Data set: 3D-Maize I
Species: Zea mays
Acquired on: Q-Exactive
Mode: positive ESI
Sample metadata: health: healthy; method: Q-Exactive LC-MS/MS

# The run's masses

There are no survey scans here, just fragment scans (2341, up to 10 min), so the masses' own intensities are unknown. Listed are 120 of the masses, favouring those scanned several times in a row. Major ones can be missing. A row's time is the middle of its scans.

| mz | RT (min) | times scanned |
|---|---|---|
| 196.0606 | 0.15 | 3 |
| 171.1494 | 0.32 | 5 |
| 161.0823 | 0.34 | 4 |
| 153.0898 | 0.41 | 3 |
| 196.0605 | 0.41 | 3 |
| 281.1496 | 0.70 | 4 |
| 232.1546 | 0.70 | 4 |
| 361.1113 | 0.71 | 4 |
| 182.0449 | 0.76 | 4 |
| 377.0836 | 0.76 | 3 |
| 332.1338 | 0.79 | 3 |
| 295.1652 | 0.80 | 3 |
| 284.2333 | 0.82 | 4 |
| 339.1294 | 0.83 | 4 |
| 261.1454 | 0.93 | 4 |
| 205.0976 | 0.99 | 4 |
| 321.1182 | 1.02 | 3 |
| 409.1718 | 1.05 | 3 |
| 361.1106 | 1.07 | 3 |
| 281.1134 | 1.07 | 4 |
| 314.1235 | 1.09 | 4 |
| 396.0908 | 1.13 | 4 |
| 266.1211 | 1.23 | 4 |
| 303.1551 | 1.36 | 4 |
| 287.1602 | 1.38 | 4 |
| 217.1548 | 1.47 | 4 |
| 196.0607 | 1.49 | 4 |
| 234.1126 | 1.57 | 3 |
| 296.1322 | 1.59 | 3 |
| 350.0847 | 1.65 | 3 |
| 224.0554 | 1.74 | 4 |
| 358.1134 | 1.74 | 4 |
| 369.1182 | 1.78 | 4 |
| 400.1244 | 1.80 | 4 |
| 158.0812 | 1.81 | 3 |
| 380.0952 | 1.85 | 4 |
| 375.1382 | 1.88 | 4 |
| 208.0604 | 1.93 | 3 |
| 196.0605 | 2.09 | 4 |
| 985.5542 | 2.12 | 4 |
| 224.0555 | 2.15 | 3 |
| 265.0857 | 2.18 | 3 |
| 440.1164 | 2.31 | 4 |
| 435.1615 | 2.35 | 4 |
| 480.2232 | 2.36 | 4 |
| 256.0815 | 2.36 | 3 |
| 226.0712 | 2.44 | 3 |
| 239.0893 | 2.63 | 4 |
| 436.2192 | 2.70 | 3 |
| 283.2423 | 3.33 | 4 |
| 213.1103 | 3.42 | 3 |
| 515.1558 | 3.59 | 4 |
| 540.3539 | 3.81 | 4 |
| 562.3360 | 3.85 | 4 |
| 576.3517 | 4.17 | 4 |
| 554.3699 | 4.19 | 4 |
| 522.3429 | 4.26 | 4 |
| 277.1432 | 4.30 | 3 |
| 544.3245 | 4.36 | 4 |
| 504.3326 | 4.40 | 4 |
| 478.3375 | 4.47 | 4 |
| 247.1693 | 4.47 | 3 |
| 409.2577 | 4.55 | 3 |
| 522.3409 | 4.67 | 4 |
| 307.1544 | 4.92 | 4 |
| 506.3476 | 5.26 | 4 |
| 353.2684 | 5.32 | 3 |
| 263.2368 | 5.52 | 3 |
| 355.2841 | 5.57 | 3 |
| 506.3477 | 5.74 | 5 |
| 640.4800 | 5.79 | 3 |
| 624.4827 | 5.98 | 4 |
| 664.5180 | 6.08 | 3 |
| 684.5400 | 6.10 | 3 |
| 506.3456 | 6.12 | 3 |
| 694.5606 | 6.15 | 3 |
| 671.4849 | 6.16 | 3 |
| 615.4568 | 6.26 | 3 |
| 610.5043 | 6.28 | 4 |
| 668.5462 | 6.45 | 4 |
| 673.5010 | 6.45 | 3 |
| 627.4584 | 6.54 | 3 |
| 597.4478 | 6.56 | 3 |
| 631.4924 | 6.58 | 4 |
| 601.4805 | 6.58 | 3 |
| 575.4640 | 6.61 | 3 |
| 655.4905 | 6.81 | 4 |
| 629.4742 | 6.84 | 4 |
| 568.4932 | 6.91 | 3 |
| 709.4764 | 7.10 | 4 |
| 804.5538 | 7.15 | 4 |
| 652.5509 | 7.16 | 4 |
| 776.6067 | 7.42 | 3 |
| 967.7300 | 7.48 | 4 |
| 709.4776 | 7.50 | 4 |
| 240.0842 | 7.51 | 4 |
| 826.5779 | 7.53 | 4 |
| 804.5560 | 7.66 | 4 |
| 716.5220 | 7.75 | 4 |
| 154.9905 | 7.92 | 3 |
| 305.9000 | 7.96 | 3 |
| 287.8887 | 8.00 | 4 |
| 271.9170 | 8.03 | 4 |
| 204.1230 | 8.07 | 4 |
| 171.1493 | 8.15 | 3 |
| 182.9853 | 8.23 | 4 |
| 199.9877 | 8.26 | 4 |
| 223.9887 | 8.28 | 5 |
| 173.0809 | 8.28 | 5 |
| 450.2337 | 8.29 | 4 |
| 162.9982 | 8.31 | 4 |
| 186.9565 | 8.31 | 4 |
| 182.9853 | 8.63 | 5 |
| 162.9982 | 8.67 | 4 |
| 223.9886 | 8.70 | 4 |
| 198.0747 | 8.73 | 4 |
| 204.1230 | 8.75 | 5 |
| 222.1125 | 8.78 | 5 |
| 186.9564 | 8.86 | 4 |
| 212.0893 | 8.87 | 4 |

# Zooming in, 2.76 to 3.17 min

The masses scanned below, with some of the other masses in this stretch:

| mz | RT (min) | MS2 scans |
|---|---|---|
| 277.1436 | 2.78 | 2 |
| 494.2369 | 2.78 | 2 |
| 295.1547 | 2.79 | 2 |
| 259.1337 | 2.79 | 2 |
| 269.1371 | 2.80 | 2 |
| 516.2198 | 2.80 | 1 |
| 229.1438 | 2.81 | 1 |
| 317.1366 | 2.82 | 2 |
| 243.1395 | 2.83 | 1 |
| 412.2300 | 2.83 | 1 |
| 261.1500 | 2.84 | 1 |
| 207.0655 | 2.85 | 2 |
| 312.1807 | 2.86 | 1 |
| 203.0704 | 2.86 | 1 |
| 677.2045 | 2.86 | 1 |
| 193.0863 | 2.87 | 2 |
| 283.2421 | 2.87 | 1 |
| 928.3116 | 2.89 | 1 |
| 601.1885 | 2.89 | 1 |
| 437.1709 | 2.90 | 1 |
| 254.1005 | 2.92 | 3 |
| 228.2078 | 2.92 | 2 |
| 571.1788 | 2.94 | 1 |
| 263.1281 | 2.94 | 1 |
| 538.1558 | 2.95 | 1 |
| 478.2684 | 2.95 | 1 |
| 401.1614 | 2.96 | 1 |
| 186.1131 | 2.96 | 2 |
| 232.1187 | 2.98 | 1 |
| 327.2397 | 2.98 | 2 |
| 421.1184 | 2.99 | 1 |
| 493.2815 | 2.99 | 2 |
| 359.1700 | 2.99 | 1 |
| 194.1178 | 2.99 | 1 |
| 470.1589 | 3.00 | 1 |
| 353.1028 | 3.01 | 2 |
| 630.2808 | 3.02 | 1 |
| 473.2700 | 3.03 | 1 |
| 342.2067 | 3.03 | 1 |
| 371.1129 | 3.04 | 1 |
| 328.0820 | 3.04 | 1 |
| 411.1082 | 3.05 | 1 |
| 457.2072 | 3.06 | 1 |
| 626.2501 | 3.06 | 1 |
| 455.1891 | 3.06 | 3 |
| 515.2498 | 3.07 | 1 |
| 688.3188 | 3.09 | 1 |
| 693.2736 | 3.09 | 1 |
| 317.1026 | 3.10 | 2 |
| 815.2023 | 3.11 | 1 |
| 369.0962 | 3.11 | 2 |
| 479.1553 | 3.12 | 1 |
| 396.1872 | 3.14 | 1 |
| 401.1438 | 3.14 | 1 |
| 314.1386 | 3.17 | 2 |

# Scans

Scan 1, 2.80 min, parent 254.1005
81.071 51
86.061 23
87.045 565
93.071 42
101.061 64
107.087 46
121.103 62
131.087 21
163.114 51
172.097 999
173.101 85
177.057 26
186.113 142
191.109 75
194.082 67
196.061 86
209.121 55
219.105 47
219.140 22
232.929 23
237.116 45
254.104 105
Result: C10H17NNaO5+; most likely C10H17NO5 as [M+Na]+. No structure assigned. (p = 0.90). Class: Carboxylic acids and derivatives. Another ion of the same compound would help confirm this.
Annotated peaks: 87.045 = C4H7O2+ (C6H10NNaO3 lost) | 93.071 = C7H9+ (C3H8NNaO5 lost) | 172.097 = C8H14NO3+ (C2H3NaO2 lost) | 186.113 = C9H16NO3+ (CHNaO2 lost) | 194.082 = C10H12NO3+

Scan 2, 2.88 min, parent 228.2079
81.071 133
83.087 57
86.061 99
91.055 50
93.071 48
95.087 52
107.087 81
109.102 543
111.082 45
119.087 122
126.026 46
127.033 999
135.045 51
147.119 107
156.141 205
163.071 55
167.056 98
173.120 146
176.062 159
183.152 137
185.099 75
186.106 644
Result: Tentative composition C12H26N3O+. This scan alone may not settle the call. Much of the strong signal is not assigned to this ion.

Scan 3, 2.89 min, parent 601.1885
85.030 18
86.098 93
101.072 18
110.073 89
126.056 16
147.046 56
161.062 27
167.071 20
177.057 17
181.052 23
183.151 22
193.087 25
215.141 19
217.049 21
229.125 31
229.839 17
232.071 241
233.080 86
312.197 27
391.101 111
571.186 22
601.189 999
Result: Small ions: 126.056 C6H8NO2+.

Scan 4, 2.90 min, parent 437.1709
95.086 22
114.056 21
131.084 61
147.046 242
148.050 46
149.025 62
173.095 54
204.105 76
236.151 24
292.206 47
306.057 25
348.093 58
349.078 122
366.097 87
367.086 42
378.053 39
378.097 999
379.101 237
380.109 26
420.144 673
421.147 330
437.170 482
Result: Losses from the precursor: NH3 to 420.144, C3H9N to 378.097.

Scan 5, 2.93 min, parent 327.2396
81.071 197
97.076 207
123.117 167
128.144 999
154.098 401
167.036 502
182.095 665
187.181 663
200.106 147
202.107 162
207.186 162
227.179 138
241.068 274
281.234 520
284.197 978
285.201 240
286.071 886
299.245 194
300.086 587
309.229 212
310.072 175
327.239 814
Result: Losses from the precursor: H2O to 309.229, CO to 299.245, CH2O2 to 281.234. Small ions: 154.098 C7H12N3O+, 128.144 C8H18N+, 97.076 C5H9N2+, 81.071 C6H9+.

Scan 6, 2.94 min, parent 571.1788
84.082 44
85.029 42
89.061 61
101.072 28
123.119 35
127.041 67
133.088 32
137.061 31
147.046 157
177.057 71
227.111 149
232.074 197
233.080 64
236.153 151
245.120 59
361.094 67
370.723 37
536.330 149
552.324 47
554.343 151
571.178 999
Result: Tentative composition C24H31N2O14+. This scan alone may not settle the call.

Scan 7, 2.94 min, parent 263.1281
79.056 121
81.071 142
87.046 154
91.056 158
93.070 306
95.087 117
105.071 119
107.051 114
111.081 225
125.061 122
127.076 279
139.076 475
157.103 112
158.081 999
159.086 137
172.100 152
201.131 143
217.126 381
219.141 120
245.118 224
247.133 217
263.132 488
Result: Ion formula C15H19O4+; adduct and structure open. This scan alone may not settle the call.

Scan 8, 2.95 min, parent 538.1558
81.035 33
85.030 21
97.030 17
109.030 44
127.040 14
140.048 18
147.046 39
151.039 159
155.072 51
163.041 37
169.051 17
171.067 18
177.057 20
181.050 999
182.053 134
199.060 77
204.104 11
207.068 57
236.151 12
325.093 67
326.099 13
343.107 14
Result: Ion formula C24H28NO13+; adduct and structure open. (p = 0.96).
Annotated peaks: 151.039 = C8H7O3+ | 181.050 = C9H9O4+ | 199.060 = C9H11O5+ | 325.093 = C15H17O8+

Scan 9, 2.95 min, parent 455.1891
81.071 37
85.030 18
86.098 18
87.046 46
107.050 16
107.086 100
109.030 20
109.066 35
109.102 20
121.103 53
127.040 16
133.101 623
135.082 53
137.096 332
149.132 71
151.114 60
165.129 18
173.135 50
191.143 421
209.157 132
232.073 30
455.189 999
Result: Tentatively 1,4,7,14,17,20-hexaoxacyclohexacosane-8,13,21,26-tetrone, O=C1CCCCC(=O)OCCOCCOC(=O)CCCCC(=O)OCCOCCO1 (C20H32O10, [M+Na]+). (p = 0.60). Class: Carboxylic acids and derivatives. Another ion of the same compound would help confirm this.
Annotated peaks: 107.086 = C8H11+ | 133.101 = C10H13+ | 137.096 = C9H13O+ | 149.132 = C11H17+ | 191.143 = C13H19O+ | 455.189 = precursor

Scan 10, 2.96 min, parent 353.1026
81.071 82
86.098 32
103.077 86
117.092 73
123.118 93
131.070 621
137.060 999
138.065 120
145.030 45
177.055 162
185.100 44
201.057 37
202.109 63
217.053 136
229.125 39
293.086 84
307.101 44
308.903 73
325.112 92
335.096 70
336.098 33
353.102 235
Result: Tentative composition C20H17O6+. May be an in-source fragment. (p = 0.59).
Annotated peaks: 137.060 = C8H9O2+ | 177.055 = C10H9O3+ (C10H8O3 lost) | 353.102 = precursor

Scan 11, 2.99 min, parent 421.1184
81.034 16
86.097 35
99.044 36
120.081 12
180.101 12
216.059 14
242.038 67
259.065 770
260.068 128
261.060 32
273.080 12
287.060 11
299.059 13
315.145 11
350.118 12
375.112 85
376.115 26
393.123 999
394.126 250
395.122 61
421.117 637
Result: Ranked ion formulas (unconfirmed): C18H21N4O6S+, score 0.16.

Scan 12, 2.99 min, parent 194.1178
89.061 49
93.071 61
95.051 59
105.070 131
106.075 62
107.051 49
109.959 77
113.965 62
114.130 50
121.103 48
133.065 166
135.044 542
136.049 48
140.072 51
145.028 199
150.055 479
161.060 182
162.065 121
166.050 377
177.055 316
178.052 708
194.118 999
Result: Tentative composition C11H16NO2+.

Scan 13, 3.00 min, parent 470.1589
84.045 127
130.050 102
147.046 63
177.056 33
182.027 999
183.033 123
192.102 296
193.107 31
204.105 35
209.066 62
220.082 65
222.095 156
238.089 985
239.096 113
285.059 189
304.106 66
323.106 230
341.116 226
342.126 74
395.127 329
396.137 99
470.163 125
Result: C20H28N3O8S+; most likely C20H27N3O8S as [M+H]+. No structure assigned. (p = 0.77). Class: Carboxylic acids and derivatives.
Annotated peaks: 84.045 = C4H6NO+ | 130.050 = C5H8NO3+ | 182.027 = C8H8NO2S+ | 192.102 = C11H14NO2+ | 209.066 = C7H13O7+ | 220.082 = C8H14NO6+ | 222.095 = C12H16NOS+ | 238.089 = C12H16NO2S+ | 323.106 = C15H19N2O4S+ (C5H9NO4 lost) | 341.116 = C15H21N2O5S+ (C5H7NO3 lost) | 395.127 = C18H23N2O6S+ (C2H5NO2 lost) | 470.163 = precursor

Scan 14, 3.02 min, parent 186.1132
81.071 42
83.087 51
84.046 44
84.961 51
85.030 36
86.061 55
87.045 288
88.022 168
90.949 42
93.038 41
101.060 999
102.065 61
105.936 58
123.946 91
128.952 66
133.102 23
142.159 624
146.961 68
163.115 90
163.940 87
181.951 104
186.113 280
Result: Tentative composition C9H16NO3+. (p = 0.78).
Annotated peaks: 87.045 = C4H7O2+ (C5H9NO lost) | 101.060 = C5H9O2+ (C4H7NO lost) | 186.113 = precursor

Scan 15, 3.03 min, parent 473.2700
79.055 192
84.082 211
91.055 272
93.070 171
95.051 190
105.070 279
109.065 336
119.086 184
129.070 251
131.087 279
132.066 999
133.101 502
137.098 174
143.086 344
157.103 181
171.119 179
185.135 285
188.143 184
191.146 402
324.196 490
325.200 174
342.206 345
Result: Small ions: 143.086 C11H11+, 133.101 C10H13+, 132.066 C5H10NO3+, 129.070 C10H9+, 119.086 C9H11+, 109.065 C7H9O+, 105.070 C8H9+, 93.070 C7H9+, 91.055 C7H7+, 79.055 C6H7+.

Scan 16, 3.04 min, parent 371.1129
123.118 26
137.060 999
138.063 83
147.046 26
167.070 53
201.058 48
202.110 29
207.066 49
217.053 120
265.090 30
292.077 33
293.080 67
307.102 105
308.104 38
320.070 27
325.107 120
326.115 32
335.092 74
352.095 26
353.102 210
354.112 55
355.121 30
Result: C20H19O7+; most likely C20H18O7 as [M+H]+. No structure assigned. (p = 0.79).
Annotated peaks: 137.060 = C8H9O2+ | 167.070 = C9H11O3+ | 207.066 = C11H11O4+ (C9H8O3 lost) | 293.080 = C18H13O4+ (C2H6O3 lost) | 325.107 = C19H17O5+ (CH2O2 lost) | 335.092 = C20H15O5+ (2 H2O lost) | 353.102 = C20H17O6+ (H2O lost)

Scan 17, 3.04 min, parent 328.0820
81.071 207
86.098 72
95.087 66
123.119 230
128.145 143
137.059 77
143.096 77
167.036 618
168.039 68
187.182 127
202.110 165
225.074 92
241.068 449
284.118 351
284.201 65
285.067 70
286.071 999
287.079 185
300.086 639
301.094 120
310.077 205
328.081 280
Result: Tentative composition C17H14NO6+. (p = 0.59).
Annotated peaks: 286.071 = C15H12NO5+ (C2H2O lost) | 287.079 = C15H13NO5+• | 300.086 = C16H14NO5+ (CO lost) | 328.081 = precursor

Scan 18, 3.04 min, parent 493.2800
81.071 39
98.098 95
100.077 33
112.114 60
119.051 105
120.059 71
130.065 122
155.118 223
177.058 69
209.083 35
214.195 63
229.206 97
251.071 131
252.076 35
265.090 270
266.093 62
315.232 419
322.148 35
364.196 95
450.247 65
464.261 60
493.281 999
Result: [M+H]+ of C28H36N4O4; a weak lead is O=C1C2c3cc(ccc3OC2c2ccc(O)cc2)C2CC(O)=NCCCN1CCCCNCCCN2 or something close to it. This scan alone may not settle the call. (p = 0.50).
Structure candidates for C28H36N4O4 [M+H]+, most likely first: O=C1C2c3cc(ccc3OC2c2ccc(O)cc2)C2CC(O)=NCCCN1CCCCNCCCN2 (28%) | O=C1CC2NCCCNCCCCN(CCCN1)C(=O)C=Cc1ccc(O)c(c1)Oc1ccc2cc1 (8%) | O=C1CC2NCCCNCCCCN(CCCN1)C(=O)C1c3c(cccc32)OC1c1ccc(O)cc1 (4%) | something else (60%)
Annotated peaks: 81.071 = C6H9+ | 100.077 = C5H10NO+ | 130.065 = C9H8N+ | 155.118 = C8H15N2O+ | 177.058 = C13H7N+• | 209.083 = C12H9N4+ | 251.071 = C16H11O3+ | 315.232 = C21H31O2+ (C7H6N4O2 lost) | 364.196 = C26H24N2+• | 493.281 = precursor

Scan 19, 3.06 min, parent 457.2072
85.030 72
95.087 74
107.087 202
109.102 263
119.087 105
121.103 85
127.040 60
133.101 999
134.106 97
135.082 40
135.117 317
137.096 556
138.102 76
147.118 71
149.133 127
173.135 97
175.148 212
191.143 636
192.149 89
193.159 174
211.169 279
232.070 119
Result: Tentative composition C22H33O10+. (p = 0.66).
Structure candidates for C22H32O10 [M+H]+, most likely first: CC1=CC(=O)CC(C)(C)C1C=CC(C)OC1OC(COC(=O)CC(=O)O)C(O)C(O)C1O (in silico) (18%) | something else (82%)
Annotated peaks: 109.102 = C8H13+ | 127.040 = C6H7O3+ | 133.101 = C10H13+ | 135.117 = C10H15+ | 137.096 = C9H13O+ | 149.133 = C11H17+ | 175.148 = C13H19+ | 191.143 = C13H19O+ | 193.159 = C13H21O+ | 211.169 = C13H23O2+

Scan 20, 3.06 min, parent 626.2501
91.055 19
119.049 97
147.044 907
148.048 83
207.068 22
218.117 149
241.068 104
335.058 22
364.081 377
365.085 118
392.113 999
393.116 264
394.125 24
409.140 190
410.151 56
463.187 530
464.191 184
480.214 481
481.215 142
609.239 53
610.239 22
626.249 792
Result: Ranked ion formulas (unconfirmed): C35H36N3O8+, score 0.11.

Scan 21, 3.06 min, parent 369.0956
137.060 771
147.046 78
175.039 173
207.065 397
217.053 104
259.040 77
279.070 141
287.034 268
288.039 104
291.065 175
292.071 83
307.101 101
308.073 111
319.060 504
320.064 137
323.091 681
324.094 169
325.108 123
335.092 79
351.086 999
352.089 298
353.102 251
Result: Tentative composition C20H17O7+. Another ion of the same compound would help confirm this. (p = 0.64).
Annotated peaks: 137.060 = C8H9O2+ | 175.039 = C10H7O3+ (C10H10O4 lost) | 207.065 = C11H11O4+ (C9H6O3 lost) | 291.065 = C18H11O4+ (C2H6O3 lost) | 319.060 = C19H11O5+ | 323.091 = C19H15O5+ (CH2O2 lost) | 325.108 = C19H17O5+ (CO2 lost) | 351.086 = C20H15O6+ (H2O lost)

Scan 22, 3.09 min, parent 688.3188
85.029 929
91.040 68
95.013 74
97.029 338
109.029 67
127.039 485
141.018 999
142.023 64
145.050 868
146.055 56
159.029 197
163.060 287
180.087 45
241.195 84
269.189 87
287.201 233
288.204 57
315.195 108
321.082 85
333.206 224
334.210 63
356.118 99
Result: C32H50NO15+; most likely C32H46O15 as [M+NH4]+. No structure assigned. (p = 0.79).
Annotated peaks: 85.029 = C4H5O2+ | 91.040 = C3H7O3+ | 95.013 = C5H3O2+ | 97.029 = C5H5O2+ | 109.029 = C6H5O2+ | 127.039 = C6H7O3+ | 141.018 = C6H5O4+ | 145.050 = C6H9O4+ | 159.029 = C6H7O5+ | 163.060 = C6H11O5+ | 180.087 = C6H14NO5+ | 241.195 = C18H25+ | 287.201 = C19H27O2+ | 315.195 = C20H27O3+ | 321.082 = C12H17O10+ | 333.206 = C20H29O4+ | 356.118 = C12H22NO11+

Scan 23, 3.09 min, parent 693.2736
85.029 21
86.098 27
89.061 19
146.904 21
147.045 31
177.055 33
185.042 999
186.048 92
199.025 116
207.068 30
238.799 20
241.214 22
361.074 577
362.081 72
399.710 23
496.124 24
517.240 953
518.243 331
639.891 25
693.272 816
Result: Appears at about the same time as scan 22, and the two masses fit one molecule, C32H46O15, as [M+NH4]+ there and [M+Na]+ here. That would make the ion C32H46NaO15+.
Annotated peaks: 185.042 = C6H10NaO5+ | 199.025 = C8H7O6+ | 361.074 = C12H18NaO11+ | 517.240 = C26H38NaO9+ (C6H8O6 lost) | 693.272 = precursor

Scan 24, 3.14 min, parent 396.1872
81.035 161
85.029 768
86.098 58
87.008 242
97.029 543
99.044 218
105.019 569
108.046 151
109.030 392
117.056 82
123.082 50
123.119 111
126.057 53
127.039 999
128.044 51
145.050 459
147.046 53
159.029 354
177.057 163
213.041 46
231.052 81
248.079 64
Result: C16H30NO10+; most likely C16H26O10 as [M+NH4]+. No structure assigned. (p = 0.79).
Structure candidates for C16H26O10 [M+NH4]+, most likely first: CCCCCCC(=O)OC1OC(COC(=O)CC(=O)O)C(O)C(O)C1O (in silico) (15%) | something else (85%)
Annotated peaks: 85.029 = C4H5O2+ | 87.008 = C3H3O3+ | 97.029 = C5H5O2+ | 99.044 = C5H7O2+ | 105.019 = C3H5O4+ | 117.056 = C5H9O3+ | 123.082 = C8H11O+ | 127.039 = C6H7O3+ | 145.050 = C6H9O4+ | 159.029 = C6H7O5+ | 177.057 = C13H7N+•

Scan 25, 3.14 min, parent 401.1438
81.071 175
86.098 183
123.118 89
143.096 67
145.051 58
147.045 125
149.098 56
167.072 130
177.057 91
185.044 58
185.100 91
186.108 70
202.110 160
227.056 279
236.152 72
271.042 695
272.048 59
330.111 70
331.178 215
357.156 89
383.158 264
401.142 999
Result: Comes out with scan 24, and together they fit one molecule, C16H26O10, as [M+NH4]+ there and [M+Na]+ here. Going by this scan only: Losses from the precursor: CO2 to 357.156.

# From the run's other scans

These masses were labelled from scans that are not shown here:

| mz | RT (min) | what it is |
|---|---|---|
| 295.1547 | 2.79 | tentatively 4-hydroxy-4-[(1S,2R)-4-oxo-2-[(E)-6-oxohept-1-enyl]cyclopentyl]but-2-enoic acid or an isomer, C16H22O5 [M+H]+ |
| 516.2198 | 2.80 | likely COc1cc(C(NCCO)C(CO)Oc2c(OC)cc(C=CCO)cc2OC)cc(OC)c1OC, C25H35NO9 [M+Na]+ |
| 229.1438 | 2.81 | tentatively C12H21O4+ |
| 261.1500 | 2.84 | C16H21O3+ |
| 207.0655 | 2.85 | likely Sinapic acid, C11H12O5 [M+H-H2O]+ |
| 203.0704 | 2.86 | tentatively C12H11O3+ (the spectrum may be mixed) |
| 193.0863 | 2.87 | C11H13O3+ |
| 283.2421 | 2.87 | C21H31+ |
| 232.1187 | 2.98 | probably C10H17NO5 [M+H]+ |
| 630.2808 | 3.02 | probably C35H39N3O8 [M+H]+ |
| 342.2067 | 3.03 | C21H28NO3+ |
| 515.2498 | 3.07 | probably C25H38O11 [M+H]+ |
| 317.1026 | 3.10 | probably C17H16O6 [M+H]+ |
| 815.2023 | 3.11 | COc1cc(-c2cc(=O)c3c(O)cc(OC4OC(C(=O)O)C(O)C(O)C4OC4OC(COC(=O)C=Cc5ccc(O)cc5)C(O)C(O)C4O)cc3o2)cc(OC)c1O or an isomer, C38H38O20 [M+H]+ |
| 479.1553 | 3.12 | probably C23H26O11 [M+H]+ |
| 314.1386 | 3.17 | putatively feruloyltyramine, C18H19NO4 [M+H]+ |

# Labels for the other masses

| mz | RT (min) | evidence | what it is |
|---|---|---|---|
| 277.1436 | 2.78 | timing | probably [M+H-H2O]+ of the molecule that gives 295.1547 (C16H22O5) |
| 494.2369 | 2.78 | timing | probably [M+H]+ of the molecule that gives 516.2198 (C25H35NO9) |
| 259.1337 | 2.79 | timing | probably [M+H-2H2O]+ of the molecule that gives 295.1547 (C16H22O5) |
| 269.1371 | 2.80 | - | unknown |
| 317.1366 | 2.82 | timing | probably [M+Na]+ of the molecule that gives 295.1547 (C16H22O5) |
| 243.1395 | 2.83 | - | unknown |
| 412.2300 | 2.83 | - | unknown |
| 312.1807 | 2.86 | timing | probably [M+NH4]+ of the molecule that gives 295.1547 (C16H22O5) |
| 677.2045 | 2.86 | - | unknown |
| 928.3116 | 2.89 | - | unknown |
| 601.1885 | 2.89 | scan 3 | unknown |
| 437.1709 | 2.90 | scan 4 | unknown |
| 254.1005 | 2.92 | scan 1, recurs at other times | probably C10H17NO5 [M+Na]+ (perhaps background, or a peak's tail) |
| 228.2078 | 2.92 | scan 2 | tentatively C12H26N3O+ (the spectrum may be mixed) |
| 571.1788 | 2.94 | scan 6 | tentatively C24H31N2O14+ |
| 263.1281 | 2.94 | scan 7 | probably C15H19O4+ |
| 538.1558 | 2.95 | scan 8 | C24H28NO13+ |
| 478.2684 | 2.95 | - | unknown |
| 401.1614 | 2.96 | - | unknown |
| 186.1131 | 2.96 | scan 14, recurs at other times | tentatively C9H16NO3+ (perhaps background, or a peak's tail) |
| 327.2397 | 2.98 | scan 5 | unknown |
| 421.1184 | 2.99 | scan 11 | unknown |
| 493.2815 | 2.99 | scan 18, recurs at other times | tentatively O=C1C2c3cc(ccc3OC2c2ccc(O)cc2)C2CC(O)=NCCCN1CCCCNCCCN2 or an isomer, C28H36N4O4 [M+H]+ (perhaps background, or a peak's tail) |
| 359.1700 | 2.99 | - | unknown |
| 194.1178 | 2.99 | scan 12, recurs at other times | tentatively C11H16NO2+ (perhaps background, or a peak's tail) |
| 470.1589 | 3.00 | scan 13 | probably C20H27N3O8S [M+H]+ |
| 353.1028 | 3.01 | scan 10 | tentatively C20H17O6+ |
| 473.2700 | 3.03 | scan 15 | unknown |
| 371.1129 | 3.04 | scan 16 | probably C20H18O7 [M+H]+ |
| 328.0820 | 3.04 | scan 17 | tentatively C17H14NO6+ |
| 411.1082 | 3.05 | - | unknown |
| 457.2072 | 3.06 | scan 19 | tentatively C22H33O10+ |
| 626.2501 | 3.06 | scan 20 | unknown |
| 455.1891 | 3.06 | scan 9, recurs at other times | tentatively 1,4,7,14,17,20-hexaoxacyclohexacosane-8,13,21,26-tetrone, C20H32O10 [M+Na]+, usually a lab contaminant (perhaps background, or a peak's tail) |
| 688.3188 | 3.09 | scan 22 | probably C32H46O15 [M+NH4]+ |
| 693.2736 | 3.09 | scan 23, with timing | probably [M+Na]+ of the molecule that gives 688.3188 (C32H46O15) |
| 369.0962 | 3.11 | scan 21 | tentatively C20H17O7+ |
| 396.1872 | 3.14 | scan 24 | probably C16H26O10 [M+NH4]+ |
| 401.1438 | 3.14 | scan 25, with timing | probably [M+Na]+ of the molecule that gives 396.1872 (C16H26O10) |

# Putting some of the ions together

- At 2.79 min, 5 masses probably come from one molecule, tentatively 4-hydroxy-4-[(1S,2R)-4-oxo-2-[(E)-6-oxohept-1-enyl]cyclopentyl]but-2-enoic acid or an isomer (C16H22O5): 295.1547 [M+H]+, 317.1366 [M+Na]+, 312.1807 [M+NH4]+, 277.1436 [M+H-H2O]+ and 259.1337 [M+H-2H2O]+.
- At 2.80 min, 2 masses probably come from one molecule, likely COc1cc(C(NCCO)C(CO)Oc2c(OC)cc(C=CCO)cc2OC)cc(OC)c1OC (C25H35NO9): 516.2198 [M+Na]+ and 494.2369 [M+H]+.
- At 3.09 min, 2 masses probably come from one molecule, C32H46O15: 688.3188 [M+NH4]+ and 693.2736 [M+Na]+.
- At 3.14 min, 2 masses probably come from one molecule, C16H26O10: 396.1872 [M+NH4]+ and 401.1438 [M+Na]+.